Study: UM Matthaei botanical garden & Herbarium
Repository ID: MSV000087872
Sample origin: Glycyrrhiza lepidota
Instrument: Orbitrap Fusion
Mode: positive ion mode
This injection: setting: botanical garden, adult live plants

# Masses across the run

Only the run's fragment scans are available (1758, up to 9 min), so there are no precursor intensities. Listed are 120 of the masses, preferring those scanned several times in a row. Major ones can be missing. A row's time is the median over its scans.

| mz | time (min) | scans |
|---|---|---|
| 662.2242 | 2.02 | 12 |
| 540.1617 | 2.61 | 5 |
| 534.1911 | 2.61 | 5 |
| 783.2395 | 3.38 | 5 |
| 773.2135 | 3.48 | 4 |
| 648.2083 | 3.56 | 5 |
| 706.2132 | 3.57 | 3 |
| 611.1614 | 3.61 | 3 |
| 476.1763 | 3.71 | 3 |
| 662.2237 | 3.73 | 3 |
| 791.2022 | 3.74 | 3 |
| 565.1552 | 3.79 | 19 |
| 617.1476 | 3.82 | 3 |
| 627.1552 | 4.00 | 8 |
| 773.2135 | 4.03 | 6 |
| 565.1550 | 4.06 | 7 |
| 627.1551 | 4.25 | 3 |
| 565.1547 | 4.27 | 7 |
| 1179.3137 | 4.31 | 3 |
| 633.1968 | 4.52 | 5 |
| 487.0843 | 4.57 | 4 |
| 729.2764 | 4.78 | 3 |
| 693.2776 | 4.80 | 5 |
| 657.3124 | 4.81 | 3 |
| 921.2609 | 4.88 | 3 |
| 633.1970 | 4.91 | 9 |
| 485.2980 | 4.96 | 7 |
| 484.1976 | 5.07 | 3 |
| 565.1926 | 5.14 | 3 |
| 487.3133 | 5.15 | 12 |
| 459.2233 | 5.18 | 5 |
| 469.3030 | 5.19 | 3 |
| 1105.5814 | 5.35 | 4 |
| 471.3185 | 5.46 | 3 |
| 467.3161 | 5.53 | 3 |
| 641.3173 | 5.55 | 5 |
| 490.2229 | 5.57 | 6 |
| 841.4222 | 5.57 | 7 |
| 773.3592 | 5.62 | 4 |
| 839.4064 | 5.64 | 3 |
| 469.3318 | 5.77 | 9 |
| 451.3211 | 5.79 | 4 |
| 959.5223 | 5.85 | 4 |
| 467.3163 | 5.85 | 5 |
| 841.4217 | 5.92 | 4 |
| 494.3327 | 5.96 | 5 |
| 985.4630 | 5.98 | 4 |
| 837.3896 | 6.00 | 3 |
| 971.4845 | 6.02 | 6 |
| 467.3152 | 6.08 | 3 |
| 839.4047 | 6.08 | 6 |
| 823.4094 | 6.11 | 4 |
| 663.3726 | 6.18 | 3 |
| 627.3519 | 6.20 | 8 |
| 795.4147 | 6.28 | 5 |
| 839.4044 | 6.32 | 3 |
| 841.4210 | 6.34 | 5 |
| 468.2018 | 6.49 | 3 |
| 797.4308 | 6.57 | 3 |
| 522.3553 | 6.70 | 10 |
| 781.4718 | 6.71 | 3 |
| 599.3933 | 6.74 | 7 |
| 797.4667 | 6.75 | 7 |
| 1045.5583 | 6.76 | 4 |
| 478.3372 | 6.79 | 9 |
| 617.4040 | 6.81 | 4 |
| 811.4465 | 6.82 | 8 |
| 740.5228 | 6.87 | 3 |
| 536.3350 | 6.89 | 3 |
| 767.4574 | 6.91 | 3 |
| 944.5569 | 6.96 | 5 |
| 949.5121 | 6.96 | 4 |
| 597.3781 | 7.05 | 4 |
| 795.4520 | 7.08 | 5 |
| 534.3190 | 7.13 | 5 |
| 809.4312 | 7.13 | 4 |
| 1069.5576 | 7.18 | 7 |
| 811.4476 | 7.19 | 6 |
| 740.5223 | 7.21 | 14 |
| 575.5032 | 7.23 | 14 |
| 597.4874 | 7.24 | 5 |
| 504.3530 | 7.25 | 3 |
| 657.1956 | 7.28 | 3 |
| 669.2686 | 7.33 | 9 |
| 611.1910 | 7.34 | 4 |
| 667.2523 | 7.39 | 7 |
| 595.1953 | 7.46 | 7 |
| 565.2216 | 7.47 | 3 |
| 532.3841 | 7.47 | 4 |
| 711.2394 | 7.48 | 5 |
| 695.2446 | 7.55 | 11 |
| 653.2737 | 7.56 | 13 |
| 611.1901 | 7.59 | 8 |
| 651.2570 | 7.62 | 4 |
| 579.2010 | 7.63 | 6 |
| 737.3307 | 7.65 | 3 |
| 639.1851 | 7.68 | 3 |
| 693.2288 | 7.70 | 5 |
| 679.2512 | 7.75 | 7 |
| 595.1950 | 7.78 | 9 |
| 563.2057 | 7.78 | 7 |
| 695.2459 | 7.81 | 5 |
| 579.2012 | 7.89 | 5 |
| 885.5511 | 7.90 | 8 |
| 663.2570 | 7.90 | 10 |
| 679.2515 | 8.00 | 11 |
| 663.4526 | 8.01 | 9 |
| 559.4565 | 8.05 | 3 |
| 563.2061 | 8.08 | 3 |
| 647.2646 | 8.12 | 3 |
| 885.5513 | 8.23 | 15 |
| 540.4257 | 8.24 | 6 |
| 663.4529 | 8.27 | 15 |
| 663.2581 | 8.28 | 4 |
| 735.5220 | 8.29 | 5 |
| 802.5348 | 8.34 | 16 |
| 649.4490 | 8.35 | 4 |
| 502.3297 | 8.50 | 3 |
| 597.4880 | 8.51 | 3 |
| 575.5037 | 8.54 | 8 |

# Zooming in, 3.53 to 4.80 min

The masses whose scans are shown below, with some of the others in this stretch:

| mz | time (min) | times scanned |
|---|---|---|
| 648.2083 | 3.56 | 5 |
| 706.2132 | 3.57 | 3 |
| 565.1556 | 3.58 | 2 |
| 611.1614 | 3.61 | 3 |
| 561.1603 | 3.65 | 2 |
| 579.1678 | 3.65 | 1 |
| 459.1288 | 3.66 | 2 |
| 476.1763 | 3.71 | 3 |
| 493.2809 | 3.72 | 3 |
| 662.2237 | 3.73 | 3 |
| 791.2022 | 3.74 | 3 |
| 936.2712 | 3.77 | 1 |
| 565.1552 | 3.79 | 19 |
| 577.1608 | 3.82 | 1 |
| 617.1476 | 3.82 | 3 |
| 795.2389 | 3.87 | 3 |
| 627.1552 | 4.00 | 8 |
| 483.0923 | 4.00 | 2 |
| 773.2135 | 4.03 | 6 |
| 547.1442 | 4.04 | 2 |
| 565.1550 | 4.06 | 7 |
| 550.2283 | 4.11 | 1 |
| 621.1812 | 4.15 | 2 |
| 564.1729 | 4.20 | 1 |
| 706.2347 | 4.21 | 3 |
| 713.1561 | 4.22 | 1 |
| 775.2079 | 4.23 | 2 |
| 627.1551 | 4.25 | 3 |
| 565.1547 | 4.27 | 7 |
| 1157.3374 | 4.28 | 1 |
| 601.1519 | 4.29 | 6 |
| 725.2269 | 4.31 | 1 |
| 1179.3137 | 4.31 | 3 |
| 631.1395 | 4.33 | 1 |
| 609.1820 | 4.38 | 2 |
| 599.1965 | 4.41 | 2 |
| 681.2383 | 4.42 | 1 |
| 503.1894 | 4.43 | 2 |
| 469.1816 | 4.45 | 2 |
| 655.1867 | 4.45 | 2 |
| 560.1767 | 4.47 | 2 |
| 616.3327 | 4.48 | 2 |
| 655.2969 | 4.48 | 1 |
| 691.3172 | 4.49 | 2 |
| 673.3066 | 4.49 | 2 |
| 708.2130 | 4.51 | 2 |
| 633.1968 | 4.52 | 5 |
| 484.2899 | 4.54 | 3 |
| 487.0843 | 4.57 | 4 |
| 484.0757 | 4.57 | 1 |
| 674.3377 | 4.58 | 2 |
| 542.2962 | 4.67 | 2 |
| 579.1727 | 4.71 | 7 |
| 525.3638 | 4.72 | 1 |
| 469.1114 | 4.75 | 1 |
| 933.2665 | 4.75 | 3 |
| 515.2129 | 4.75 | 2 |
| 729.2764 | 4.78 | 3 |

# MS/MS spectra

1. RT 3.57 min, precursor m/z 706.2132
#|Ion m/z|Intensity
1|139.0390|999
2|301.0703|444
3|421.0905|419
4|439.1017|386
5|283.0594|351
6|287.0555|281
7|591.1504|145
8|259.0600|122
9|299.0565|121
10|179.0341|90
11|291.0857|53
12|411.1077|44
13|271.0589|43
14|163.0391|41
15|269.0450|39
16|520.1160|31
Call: Best ion formula, uncertain: C36H36NO14+. Confidence 0.51.
Annotated peaks: 591.1504 = C31H27O12+; 439.1017 = C23H19O9+; 421.0905 = C23H17O8+; 411.1077 = C22H19O8+; 301.0703 = C16H13O6+; 299.0565 = C16H11O6+; 291.0857 = C15H15O6+; 287.0555 = C15H11O6+; 283.0594 = C16H11O5+; 271.0589 = C15H11O5+; 259.0600 = C14H11O5+; 179.0341 = C9H7O4+; 163.0391 = C9H7O3+; 139.0390 = C7H7O3+

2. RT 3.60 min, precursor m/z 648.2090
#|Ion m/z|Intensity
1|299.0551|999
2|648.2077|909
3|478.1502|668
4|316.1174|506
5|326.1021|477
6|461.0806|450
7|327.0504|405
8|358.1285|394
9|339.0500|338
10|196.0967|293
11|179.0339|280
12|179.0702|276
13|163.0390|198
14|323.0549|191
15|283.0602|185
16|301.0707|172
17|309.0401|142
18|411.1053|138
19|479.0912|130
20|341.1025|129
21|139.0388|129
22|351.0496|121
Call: Ion C34H34NO12+, likely [M+H]+ of C34H33NO12; structure open. A better scan would help confirm this. Confidence 0.86.
Annotated peaks: 648.2077 = C34H34NO12+ precursor; 478.1502 = C26H24NO8+; 411.1053 = C22H19O8+; 358.1285 = C19H20NO6+; 351.0496 = C19H11O7+; 341.1025 = C19H17O6+; 339.0500 = C18H11O7+; 327.0504 = C17H11O7+; 326.1021 = C18H16NO5+; 323.0549 = C18H11O6+; 316.1174 = C17H18NO5+; 309.0401 = C17H9O6+; 301.0707 = C16H13O6+; 299.0551 = C16H11O6+; 283.0602 = C16H11O5+; 196.0967 = C10H14NO3+; 179.0702 = C10H11O3+; 179.0339 = C9H7O4+; 163.0390 = C9H7O3+; 139.0388 = C7H7O3+

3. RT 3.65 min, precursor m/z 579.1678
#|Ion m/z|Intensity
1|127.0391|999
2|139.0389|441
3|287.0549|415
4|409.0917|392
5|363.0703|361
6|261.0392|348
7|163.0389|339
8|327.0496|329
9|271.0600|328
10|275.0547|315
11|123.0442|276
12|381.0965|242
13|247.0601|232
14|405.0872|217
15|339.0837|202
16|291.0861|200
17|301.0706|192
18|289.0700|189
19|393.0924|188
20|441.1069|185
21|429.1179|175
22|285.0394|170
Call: Best ion formula, uncertain: C27H31O14+. A better scan would help confirm this. Confidence 0.70.
Annotated peaks: 429.1179 = C22H21O9+; 381.0965 = C21H17O7+; 363.0703 = C17H15O9+; 327.0496 = C17H11O7+; 301.0706 = C16H13O6+; 291.0861 = C15H15O6+; 289.0700 = C15H13O6+; 287.0549 = C15H11O6+; 285.0394 = C15H9O6+; 275.0547 = C14H11O6+; 271.0600 = C15H11O5+; 261.0392 = C13H9O6+; 247.0601 = C13H11O5+; 163.0389 = C9H7O3+; 139.0389 = C7H7O3+; 127.0391 = C6H7O3+; 123.0442 = C7H7O2+

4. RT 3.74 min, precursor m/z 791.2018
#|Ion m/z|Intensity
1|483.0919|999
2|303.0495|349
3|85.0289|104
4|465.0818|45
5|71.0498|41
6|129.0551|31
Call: Ion C36H39O20+, likely [M+H]+ of C36H38O20; structure open. Confidence 0.75.
Annotated peaks: 483.0919 = C24H19O11+; 465.0818 = C24H17O10+; 303.0495 = C15H11O7+; 85.0289 = C4H5O2+; 71.0498 = C4H7O+

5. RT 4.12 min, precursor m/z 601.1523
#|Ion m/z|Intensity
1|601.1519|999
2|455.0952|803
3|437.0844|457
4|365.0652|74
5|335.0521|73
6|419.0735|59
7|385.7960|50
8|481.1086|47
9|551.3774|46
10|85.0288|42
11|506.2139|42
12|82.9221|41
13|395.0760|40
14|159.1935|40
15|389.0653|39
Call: Formula C27H30O14, ion [M+Na]+. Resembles isovitexin 2''-O-rhamnoside (CC1OC(OC2C(c3c(O)cc4oc(-c5ccc(O)cc5)cc(=O)c4c3O)OC(CO)C(O)C2O)C(O)C(O)C1O) but not peak for peak; possibly an isomer. The spectrum does not separate it from Vitexin-2''-O-rhamnoside (CC1OC(OC2C(c3c(O)cc(O)c4c(=O)cc(-c5ccc(O)cc5)oc34)OC(CO)C(O)C2O)C(O)C(O)C1O).
Annotated peaks: 601.1519 = C27H30NaO14+ precursor; 481.1086 = C23H22NaO10+; 455.0952 = C21H20NaO10+; 437.0844 = C21H18NaO9+; 419.0735 = C21H16NaO8+; 389.0653 = C20H14NaO7+; 335.0521 = C17H12NaO6+; 85.0288 = C4H5O2+

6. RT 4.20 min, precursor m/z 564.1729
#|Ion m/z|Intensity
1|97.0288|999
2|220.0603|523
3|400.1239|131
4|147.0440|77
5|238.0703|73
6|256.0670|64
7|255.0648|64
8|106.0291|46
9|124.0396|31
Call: Composition C26H30NO13+; not identified further. Confidence 0.98.
Structure candidates for C26H29NO13 [M+H]+, most likely first: O=C(O)C=Cc1ccc(OC2OC(CO)C(O)C(O)C2OC2OCC(O)(COC(=O)c3cccnc3)C2O)cc1 (in silico) 0.11; something else 0.89
Annotated peaks: 400.1239 = C17H22NO10+; 256.0670 = C7H14NO9+; 255.0648 = C15H11O4+; 238.0703 = C11H12NO5+; 220.0603 = C11H10NO4+; 147.0440 = C9H7O2+; 106.0291 = C6H4NO+; 97.0288 = C5H5O2+

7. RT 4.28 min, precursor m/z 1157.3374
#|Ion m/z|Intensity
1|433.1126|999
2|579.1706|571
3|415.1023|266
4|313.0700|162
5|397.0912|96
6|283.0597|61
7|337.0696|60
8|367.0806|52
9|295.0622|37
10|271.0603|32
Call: Elutes with scan 5, and together they fit one molecule, C27H30O14, as [M+Na]+ there and [2M+H]+ here. So this ion is probably C54H61O28+.
Annotated peaks: 433.1126 = C21H21O10+; 415.1023 = C21H19O9+; 397.0912 = C21H17O8+; 367.0806 = C20H15O7+; 337.0696 = C19H13O6+; 313.0700 = C17H13O6+; 283.0597 = C16H11O5+

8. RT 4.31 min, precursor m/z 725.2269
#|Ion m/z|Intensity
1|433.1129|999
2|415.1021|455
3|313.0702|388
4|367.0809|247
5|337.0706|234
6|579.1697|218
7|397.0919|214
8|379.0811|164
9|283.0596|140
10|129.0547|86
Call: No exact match. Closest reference: a known compound, CC1OC(OC2C(c3c(O)cc(OC4OC(CO)C(O)C(O)C4O)c4c(=O)cc(-c5ccc(O)cc5)oc34)OC(CO)C(O)C2O)C(O)C(O)C1O ([M+H]+ 741.2237), shifted by -15.9949 (-O). 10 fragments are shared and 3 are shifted. Likely C33H40O18, observed as [M+H]+. The link is tentative.
Annotated peaks: 579.1697 = C27H31O14+; 433.1129 = C21H21O10+; 415.1021 = C21H19O9+; 397.0919 = C21H17O8+; 379.0811 = C21H15O7+; 367.0809 = C20H15O7+; 337.0706 = C19H13O6+; 313.0702 = C17H13O6+; 283.0596 = C16H11O5+

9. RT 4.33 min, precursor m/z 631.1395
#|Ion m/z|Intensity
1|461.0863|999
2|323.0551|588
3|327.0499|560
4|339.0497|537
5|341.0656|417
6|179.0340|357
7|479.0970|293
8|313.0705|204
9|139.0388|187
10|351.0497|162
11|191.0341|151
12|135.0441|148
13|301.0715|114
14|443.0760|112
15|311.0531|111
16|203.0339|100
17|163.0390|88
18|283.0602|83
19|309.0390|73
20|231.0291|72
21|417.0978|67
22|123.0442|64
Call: Formula candidates: C28H27N2O15+, score 0.27.

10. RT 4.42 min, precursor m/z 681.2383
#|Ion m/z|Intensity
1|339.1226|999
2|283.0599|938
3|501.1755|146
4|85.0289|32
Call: Composition C32H41O16+; not identified further. Confidence 0.92.
Structure candidates for C32H40O16 [M+H]+, most likely first: CC(C)=CCc1c(OC2OC(CO)C(O)C(O)C2O)cc(O)c2c1OC(c1ccc(OC3OC(CO)C(O)C(O)C3O)cc1)C(O)C2=O 0.13; something else 0.87
Annotated peaks: 501.1755 = C26H29O10+; 339.1226 = C20H19O5+; 283.0599 = C16H11O5+

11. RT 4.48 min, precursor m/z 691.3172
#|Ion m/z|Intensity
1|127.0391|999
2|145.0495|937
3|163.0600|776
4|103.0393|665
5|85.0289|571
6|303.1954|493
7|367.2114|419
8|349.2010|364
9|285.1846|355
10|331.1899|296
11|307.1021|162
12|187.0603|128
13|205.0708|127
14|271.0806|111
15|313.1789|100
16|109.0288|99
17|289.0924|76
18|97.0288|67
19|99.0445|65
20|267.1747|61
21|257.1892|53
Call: Composition C32H51O16+; not identified further. Confidence 0.99.
Annotated peaks: 367.2114 = C20H31O6+; 349.2010 = C20H29O5+; 331.1899 = C20H27O4+; 313.1789 = C20H25O3+; 307.1021 = C12H19O9+; 303.1954 = C19H27O3+; 289.0924 = C12H17O8+; 285.1846 = C19H25O2+; 271.0806 = C12H15O7+; 267.1747 = C19H23O+; 257.1892 = C18H25O+; 205.0708 = C8H13O6+; 187.0603 = C8H11O5+; 163.0600 = C6H11O5+; 145.0495 = C6H9O4+; 127.0391 = C6H7O3+; 109.0288 = C6H5O2+; 103.0393 = C4H7O3+; 99.0445 = C5H7O2+; 97.0288 = C5H5O2+; 85.0289 = C4H5O2+

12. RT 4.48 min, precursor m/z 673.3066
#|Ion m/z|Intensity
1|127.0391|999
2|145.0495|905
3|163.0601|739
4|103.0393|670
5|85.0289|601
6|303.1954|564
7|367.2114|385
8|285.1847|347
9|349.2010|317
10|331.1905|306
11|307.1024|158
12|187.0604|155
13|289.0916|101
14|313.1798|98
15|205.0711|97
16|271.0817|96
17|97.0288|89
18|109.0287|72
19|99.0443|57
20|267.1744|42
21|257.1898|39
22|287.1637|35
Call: Ion C32H49O15+, likely [M+H]+ of C32H48O15; structure open. Confidence 0.78.
Annotated peaks: 367.2114 = C20H31O6+; 349.2010 = C20H29O5+; 331.1905 = C20H27O4+; 313.1798 = C20H25O3+; 307.1024 = C12H19O9+; 303.1954 = C19H27O3+; 289.0916 = C12H17O8+; 285.1847 = C19H25O2+; 271.0817 = C12H15O7+; 267.1744 = C19H23O+; 205.0711 = C8H13O6+; 187.0604 = C8H11O5+; 163.0601 = C6H11O5+; 145.0495 = C6H9O4+; 127.0391 = C6H7O3+; 109.0287 = C6H5O2+; 103.0393 = C4H7O3+; 99.0443 = C5H7O2+; 97.0288 = C5H5O2+; 85.0289 = C4H5O2+

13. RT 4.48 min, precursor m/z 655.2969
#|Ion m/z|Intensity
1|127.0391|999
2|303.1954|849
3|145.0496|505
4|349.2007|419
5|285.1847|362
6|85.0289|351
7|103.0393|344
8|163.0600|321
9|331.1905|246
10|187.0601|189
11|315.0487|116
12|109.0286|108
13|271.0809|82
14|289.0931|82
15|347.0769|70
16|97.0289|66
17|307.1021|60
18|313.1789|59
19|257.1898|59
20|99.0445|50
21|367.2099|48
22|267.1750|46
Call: Appears at about the same time as scan 12, and together they fit one molecule, C32H48O15, as [M+H]+ there and [M+H-H2O]+ here. The ion is then C32H47O14+.
Annotated peaks: 367.2099 = C20H31O6+; 349.2007 = C20H29O5+; 347.0769 = C17H15O8+; 331.1905 = C20H27O4+; 315.0487 = C16H11O7+; 313.1789 = C20H25O3+; 307.1021 = C12H19O9+; 303.1954 = C19H27O3+; 289.0931 = C12H17O8+; 285.1847 = C19H25O2+; 271.0809 = C12H15O7+; 267.1750 = C19H23O+; 257.1898 = C18H25O+; 187.0601 = C8H11O5+; 163.0600 = C6H11O5+; 145.0496 = C6H9O4+; 127.0391 = C6H7O3+; 109.0286 = C6H5O2+; 103.0393 = C4H7O3+; 99.0445 = C5H7O2+; 97.0289 = C5H5O2+; 85.0289 = C4H5O2+

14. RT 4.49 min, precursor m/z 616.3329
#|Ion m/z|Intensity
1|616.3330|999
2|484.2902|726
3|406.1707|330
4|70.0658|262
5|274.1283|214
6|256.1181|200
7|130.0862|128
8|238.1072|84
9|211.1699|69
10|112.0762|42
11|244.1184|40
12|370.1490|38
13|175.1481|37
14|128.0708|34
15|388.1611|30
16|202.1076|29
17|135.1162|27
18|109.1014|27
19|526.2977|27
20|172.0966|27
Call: Neutral losses: C5H8O4 to 484.2902. Small ions: 112.0762 C6H10NO+, 70.0658 C4H8N+. Formula candidates: C30H50NO12+, score 0.19.

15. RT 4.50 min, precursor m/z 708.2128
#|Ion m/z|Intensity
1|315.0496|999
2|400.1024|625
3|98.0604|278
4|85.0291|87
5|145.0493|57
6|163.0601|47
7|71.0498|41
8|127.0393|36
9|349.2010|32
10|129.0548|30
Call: Ion C32H38NO17+, likely [M+H]+ of C32H37NO17; structure open. Confidence 0.94.
Annotated peaks: 400.1024 = C20H18NO8+; 315.0496 = C16H11O7+; 163.0601 = C6H11O5+; 145.0493 = C6H9O4+; 98.0604 = C5H8NO+; 85.0291 = C4H5O2+; 71.0498 = C4H7O+

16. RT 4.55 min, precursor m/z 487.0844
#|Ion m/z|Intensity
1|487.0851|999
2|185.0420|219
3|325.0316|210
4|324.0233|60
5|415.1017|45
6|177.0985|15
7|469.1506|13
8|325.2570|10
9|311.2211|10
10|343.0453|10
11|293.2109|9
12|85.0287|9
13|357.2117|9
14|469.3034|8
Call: Tentatively Hyperoside, O=c1c(OC2OC(CO)C(O)C(O)C2O)c(-c2ccc(O)c(O)c2)oc2cc(O)cc(O)c12 or a related isomer (C21H20O12, [M+Na]+). Confidence 0.63.
Annotated peaks: 487.0851 = C21H20NaO12+ precursor; 343.0453 = C17H11O8+; 325.0316 = C15H10NaO7+; 324.0233 = C15H9NaO7+•; 185.0420 = C6H10NaO5+; 85.0287 = C4H5O2+

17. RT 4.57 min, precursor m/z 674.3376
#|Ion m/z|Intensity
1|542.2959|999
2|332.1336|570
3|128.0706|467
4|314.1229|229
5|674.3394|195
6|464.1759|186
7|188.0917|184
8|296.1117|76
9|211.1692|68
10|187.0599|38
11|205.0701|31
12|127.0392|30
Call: Neutral losses: C5H8O4 to 542.2959. Formula candidates: C32H52NO14+, score 0.30.

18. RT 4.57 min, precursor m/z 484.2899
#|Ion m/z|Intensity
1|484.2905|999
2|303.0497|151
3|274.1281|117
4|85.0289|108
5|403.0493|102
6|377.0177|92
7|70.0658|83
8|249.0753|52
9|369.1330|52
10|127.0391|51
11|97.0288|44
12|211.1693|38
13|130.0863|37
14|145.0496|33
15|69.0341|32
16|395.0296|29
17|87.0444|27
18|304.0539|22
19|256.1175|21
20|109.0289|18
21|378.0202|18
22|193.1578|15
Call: Best ion formula, uncertain: C25H42NO8+. Confidence 0.65.
Annotated peaks: 484.2905 = C25H42NO8+ precursor; 274.1281 = C12H20NO6+; 256.1175 = C12H18NO5+; 249.0753 = C13H13O5+; 211.1693 = C13H23O2+; 193.1578 = C13H21O+; 145.0496 = C6H9O4+; 130.0863 = C6H12NO2+; 127.0391 = C6H7O3+; 109.0289 = C6H5O2+; 97.0288 = C5H5O2+; 87.0444 = C4H7O2+; 85.0289 = C4H5O2+; 70.0658 = C4H8N+; 69.0341 = C4H5O+

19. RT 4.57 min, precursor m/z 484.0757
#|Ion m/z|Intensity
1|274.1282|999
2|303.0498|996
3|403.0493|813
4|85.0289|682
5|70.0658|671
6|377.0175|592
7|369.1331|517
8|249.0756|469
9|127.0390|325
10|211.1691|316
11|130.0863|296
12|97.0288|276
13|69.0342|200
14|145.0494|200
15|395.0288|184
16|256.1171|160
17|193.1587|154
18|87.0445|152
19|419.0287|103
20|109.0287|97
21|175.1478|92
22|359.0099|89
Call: Small ions: 97.0288 C5H5O2+, 87.0445 C4H7O2+, 85.0289 C4H5O2+, 70.0658 C4H8N+, 69.0342 C4H5O+. Formula candidates: C13H24N3NaO11PS+, score 0.08.

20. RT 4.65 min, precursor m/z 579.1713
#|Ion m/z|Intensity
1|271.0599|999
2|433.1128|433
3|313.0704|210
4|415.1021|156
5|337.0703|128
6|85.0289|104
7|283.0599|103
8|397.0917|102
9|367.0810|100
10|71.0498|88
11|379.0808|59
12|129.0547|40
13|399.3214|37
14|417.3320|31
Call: Ion C27H31O14+, likely [M+H]+ of C27H30O14; structure open. Confidence 1.00.
Structure candidates for C27H30O14 [M+H]+, most likely first: Vitexin-2''-O-rhamnoside, CC1OC(OC2C(c3c(O)cc(O)c4c(=O)cc(-c5ccc(O)cc5)oc34)OC(CO)C(O)C2O)C(O)C(O)C1O 0.15; something else 0.85
Annotated peaks: 433.1128 = C21H21O10+; 415.1021 = C21H19O9+; 397.0917 = C21H17O8+; 367.0810 = C20H15O7+; 337.0703 = C19H13O6+; 313.0704 = C17H13O6+; 283.0599 = C16H11O5+; 271.0599 = C15H11O5+; 85.0289 = C4H5O2+; 71.0498 = C4H7O+

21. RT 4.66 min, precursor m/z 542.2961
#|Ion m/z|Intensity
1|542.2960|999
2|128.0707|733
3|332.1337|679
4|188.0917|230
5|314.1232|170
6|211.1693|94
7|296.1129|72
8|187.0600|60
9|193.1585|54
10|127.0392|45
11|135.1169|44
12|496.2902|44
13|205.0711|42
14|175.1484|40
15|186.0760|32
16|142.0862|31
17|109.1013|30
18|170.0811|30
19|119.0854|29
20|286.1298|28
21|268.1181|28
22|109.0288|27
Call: Formula candidates: C27H44NO10+, score 0.59. If C27H44NO10+: assigned product ions: 496.2902 C26H42NO8+, 332.1337 C14H22NO8+, 314.1232 C14H20NO7+, 296.1129 C14H18NO6+, 211.1693 C13H23O2+, 205.0711 C8H13O6+, 193.1585 C13H21O+, 188.0917 C8H14NO4+, 187.0600 C8H11O5+, 186.0760 C8H12NO4+, 175.1484 C13H19+, 170.0811 C8H12NO3+, 142.0862 C7H12NO2+, 135.1169 C10H15+, 128.0707 C6H10NO2+, 127.0392 C6H7O3+, 109.1013 C8H13+.

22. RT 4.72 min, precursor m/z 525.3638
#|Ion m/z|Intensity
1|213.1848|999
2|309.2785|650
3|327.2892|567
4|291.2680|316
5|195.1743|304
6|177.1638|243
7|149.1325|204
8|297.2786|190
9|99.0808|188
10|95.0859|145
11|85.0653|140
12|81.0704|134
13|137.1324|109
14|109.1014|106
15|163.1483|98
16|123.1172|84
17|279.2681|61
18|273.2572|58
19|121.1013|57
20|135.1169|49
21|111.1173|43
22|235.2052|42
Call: Ion C26H53O10+, likely [M+H]+ of C26H52O10; structure open. Confidence 0.93.
Annotated peaks: 327.2892 = C20H39O3+; 297.2786 = C19H37O2+; 279.2681 = C19H35O+; 273.2572 = C20H33+; 235.2052 = C16H27O+; 213.1848 = C13H25O2+; 195.1743 = C13H23O+; 177.1638 = C13H21+; 163.1483 = C12H19+; 149.1325 = C11H17+; 137.1324 = C10H17+; 135.1169 = C10H15+; 123.1172 = C9H15+; 121.1013 = C9H13+; 111.1173 = C8H15+; 109.1014 = C8H13+; 99.0808 = C6H11O+; 95.0859 = C7H11+; 85.0653 = C5H9O+; 81.0704 = C6H9+

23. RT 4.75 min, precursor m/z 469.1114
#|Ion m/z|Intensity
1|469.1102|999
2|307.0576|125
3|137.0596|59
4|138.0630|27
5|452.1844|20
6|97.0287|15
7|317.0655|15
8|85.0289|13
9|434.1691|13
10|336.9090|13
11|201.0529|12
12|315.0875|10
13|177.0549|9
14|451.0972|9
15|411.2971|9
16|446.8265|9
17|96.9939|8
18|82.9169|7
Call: Ion C22H22NaO10+, likely [M+Na]+ of C22H22O10; structure open. Confidence 0.86.
Annotated peaks: 469.1102 = C22H22NaO10+ precursor; 451.0972 = C22H20NaO9+ loss of H2O; 317.0655 = C16H13O7+; 315.0875 = C17H15O6+; 307.0576 = C16H12NaO5+; 201.0529 = C10H10NaO3+; 177.0549 = C10H9O3+; 137.0596 = C8H9O2+; 97.0287 = C5H5O2+; 85.0289 = C4H5O2+

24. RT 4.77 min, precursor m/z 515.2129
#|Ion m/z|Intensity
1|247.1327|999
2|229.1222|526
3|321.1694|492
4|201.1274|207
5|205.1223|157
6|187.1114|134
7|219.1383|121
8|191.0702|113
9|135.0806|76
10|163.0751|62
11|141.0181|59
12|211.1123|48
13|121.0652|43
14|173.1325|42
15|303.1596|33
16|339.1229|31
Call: Ion C24H35O12+, likely [M+H]+ of C24H34O12; structure open. Confidence 0.71.
Structure candidates for C24H34O12 [M+H]+, most likely first: CC(C=CC1(O)C(C)=CC(=O)CC1(C)C)=CC(=O)OCC(O)COC1OC(C(=O)O)C(O)C(O)C1O (in silico) 0.07; CC(C=CC1(O)C(C)=CC(=O)CC1(C)C)=CC(=O)OCC(CO)OC1OC(C(=O)O)C(O)C(O)C1O (in silico) 0.03; something else 0.90
Annotated peaks: 321.1694 = C18H25O5+; 247.1327 = C15H19O3+; 229.1222 = C15H17O2+; 219.1383 = C14H19O2+; 211.1123 = C15H15O+; 205.1223 = C13H17O2+; 201.1274 = C14H17O+; 191.0702 = C11H11O3+; 187.1114 = C13H15O+; 173.1325 = C13H17+; 163.0751 = C10H11O2+; 141.0181 = C6H5O4+; 135.0806 = C9H11O+; 121.0652 = C8H9O+

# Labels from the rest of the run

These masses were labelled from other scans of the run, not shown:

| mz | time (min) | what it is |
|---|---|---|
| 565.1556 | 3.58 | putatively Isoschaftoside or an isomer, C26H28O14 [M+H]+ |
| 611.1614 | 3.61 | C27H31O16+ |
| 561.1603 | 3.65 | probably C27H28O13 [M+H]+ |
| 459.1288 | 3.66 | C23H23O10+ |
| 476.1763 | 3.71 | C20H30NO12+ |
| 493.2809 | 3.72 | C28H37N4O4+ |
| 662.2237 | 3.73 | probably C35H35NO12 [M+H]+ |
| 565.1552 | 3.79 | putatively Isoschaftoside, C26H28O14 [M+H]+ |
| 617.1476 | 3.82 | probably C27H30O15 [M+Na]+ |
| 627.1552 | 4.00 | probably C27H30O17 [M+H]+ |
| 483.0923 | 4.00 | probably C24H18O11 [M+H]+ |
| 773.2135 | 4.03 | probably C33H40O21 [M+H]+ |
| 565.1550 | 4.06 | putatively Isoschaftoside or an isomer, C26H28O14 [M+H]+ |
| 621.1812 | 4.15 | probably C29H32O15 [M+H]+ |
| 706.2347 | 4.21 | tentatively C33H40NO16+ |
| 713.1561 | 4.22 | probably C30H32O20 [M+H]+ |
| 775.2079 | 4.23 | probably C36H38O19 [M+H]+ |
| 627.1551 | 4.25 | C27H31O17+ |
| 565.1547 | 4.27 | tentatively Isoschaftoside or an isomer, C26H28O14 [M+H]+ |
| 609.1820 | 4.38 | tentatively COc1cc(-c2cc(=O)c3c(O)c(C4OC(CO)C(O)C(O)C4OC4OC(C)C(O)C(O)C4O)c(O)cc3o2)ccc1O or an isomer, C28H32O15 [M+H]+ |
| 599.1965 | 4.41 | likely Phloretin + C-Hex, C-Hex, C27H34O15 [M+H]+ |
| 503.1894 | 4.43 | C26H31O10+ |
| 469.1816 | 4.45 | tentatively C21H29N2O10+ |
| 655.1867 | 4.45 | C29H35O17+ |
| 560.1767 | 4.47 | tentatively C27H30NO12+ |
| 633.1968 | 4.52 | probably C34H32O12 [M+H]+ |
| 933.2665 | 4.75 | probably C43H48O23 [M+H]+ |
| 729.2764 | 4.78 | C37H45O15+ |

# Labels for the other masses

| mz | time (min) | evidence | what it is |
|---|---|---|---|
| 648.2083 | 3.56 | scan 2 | probably C34H33NO12 [M+H]+ |
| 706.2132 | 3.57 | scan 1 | tentatively C36H36NO14+ |
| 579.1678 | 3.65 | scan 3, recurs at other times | tentatively C27H31O14+ (perhaps background, or a peak's tail) |
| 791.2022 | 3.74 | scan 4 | probably C36H38O20 [M+H]+ |
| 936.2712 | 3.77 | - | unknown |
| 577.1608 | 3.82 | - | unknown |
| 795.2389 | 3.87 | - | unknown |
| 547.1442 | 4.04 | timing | probably [M+H-H2O]+ of the molecule that gives 565.1550 (putatively Isoschaftoside or an isomer) |
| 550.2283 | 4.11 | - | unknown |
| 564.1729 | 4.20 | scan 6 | C26H30NO13+ |
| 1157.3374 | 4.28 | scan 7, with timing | probably [2M+H]+ of the molecule that gives 601.1519 (tentatively isovitexin 2''-O-rhamnoside or an isomer) |
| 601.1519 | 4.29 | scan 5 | tentatively isovitexin 2''-O-rhamnoside or an isomer, C27H30O14 [M+Na]+ |
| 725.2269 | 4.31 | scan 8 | probably C33H40O18 [M+H]+ |
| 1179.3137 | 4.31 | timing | probably [2M+Na]+ of the molecule that gives 601.1519 (tentatively isovitexin 2''-O-rhamnoside or an isomer) |
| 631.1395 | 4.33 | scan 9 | unknown |
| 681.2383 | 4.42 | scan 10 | C32H41O16+ |
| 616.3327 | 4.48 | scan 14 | unknown |
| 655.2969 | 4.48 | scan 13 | C32H47O14+ |
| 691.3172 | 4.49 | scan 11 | C32H51O16+ |
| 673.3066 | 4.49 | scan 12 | probably C32H48O15 [M+H]+ |
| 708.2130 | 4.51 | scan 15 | probably C32H37NO17 [M+H]+ |
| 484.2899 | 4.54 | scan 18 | tentatively C25H42NO8+ |
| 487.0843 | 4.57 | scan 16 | tentatively Hyperoside or an isomer, C21H20O12 [M+Na]+ |
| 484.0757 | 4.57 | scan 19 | unknown |
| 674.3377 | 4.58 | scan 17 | unknown |
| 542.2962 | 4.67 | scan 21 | unknown |
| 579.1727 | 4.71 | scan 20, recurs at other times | probably C27H30O14 [M+H]+ (perhaps background, or a peak's tail) |
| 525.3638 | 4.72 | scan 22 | probably C26H52O10 [M+H]+ |
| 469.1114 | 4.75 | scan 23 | probably C22H22O10 [M+Na]+ |
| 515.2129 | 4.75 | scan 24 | probably C24H34O12 [M+H]+ |

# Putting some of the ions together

- At 4.06 min, 2 masses probably come from one molecule, putatively Isoschaftoside or an isomer (C26H28O14): 565.1550 [M+H]+ and 547.1442 [M+H-H2O]+.
- At 4.29 min, 3 masses probably come from one molecule, tentatively isovitexin 2''-O-rhamnoside or an isomer (C27H30O14): 601.1519 [M+Na]+, 1157.3374 [2M+H]+ and 1179.3137 [2M+Na]+.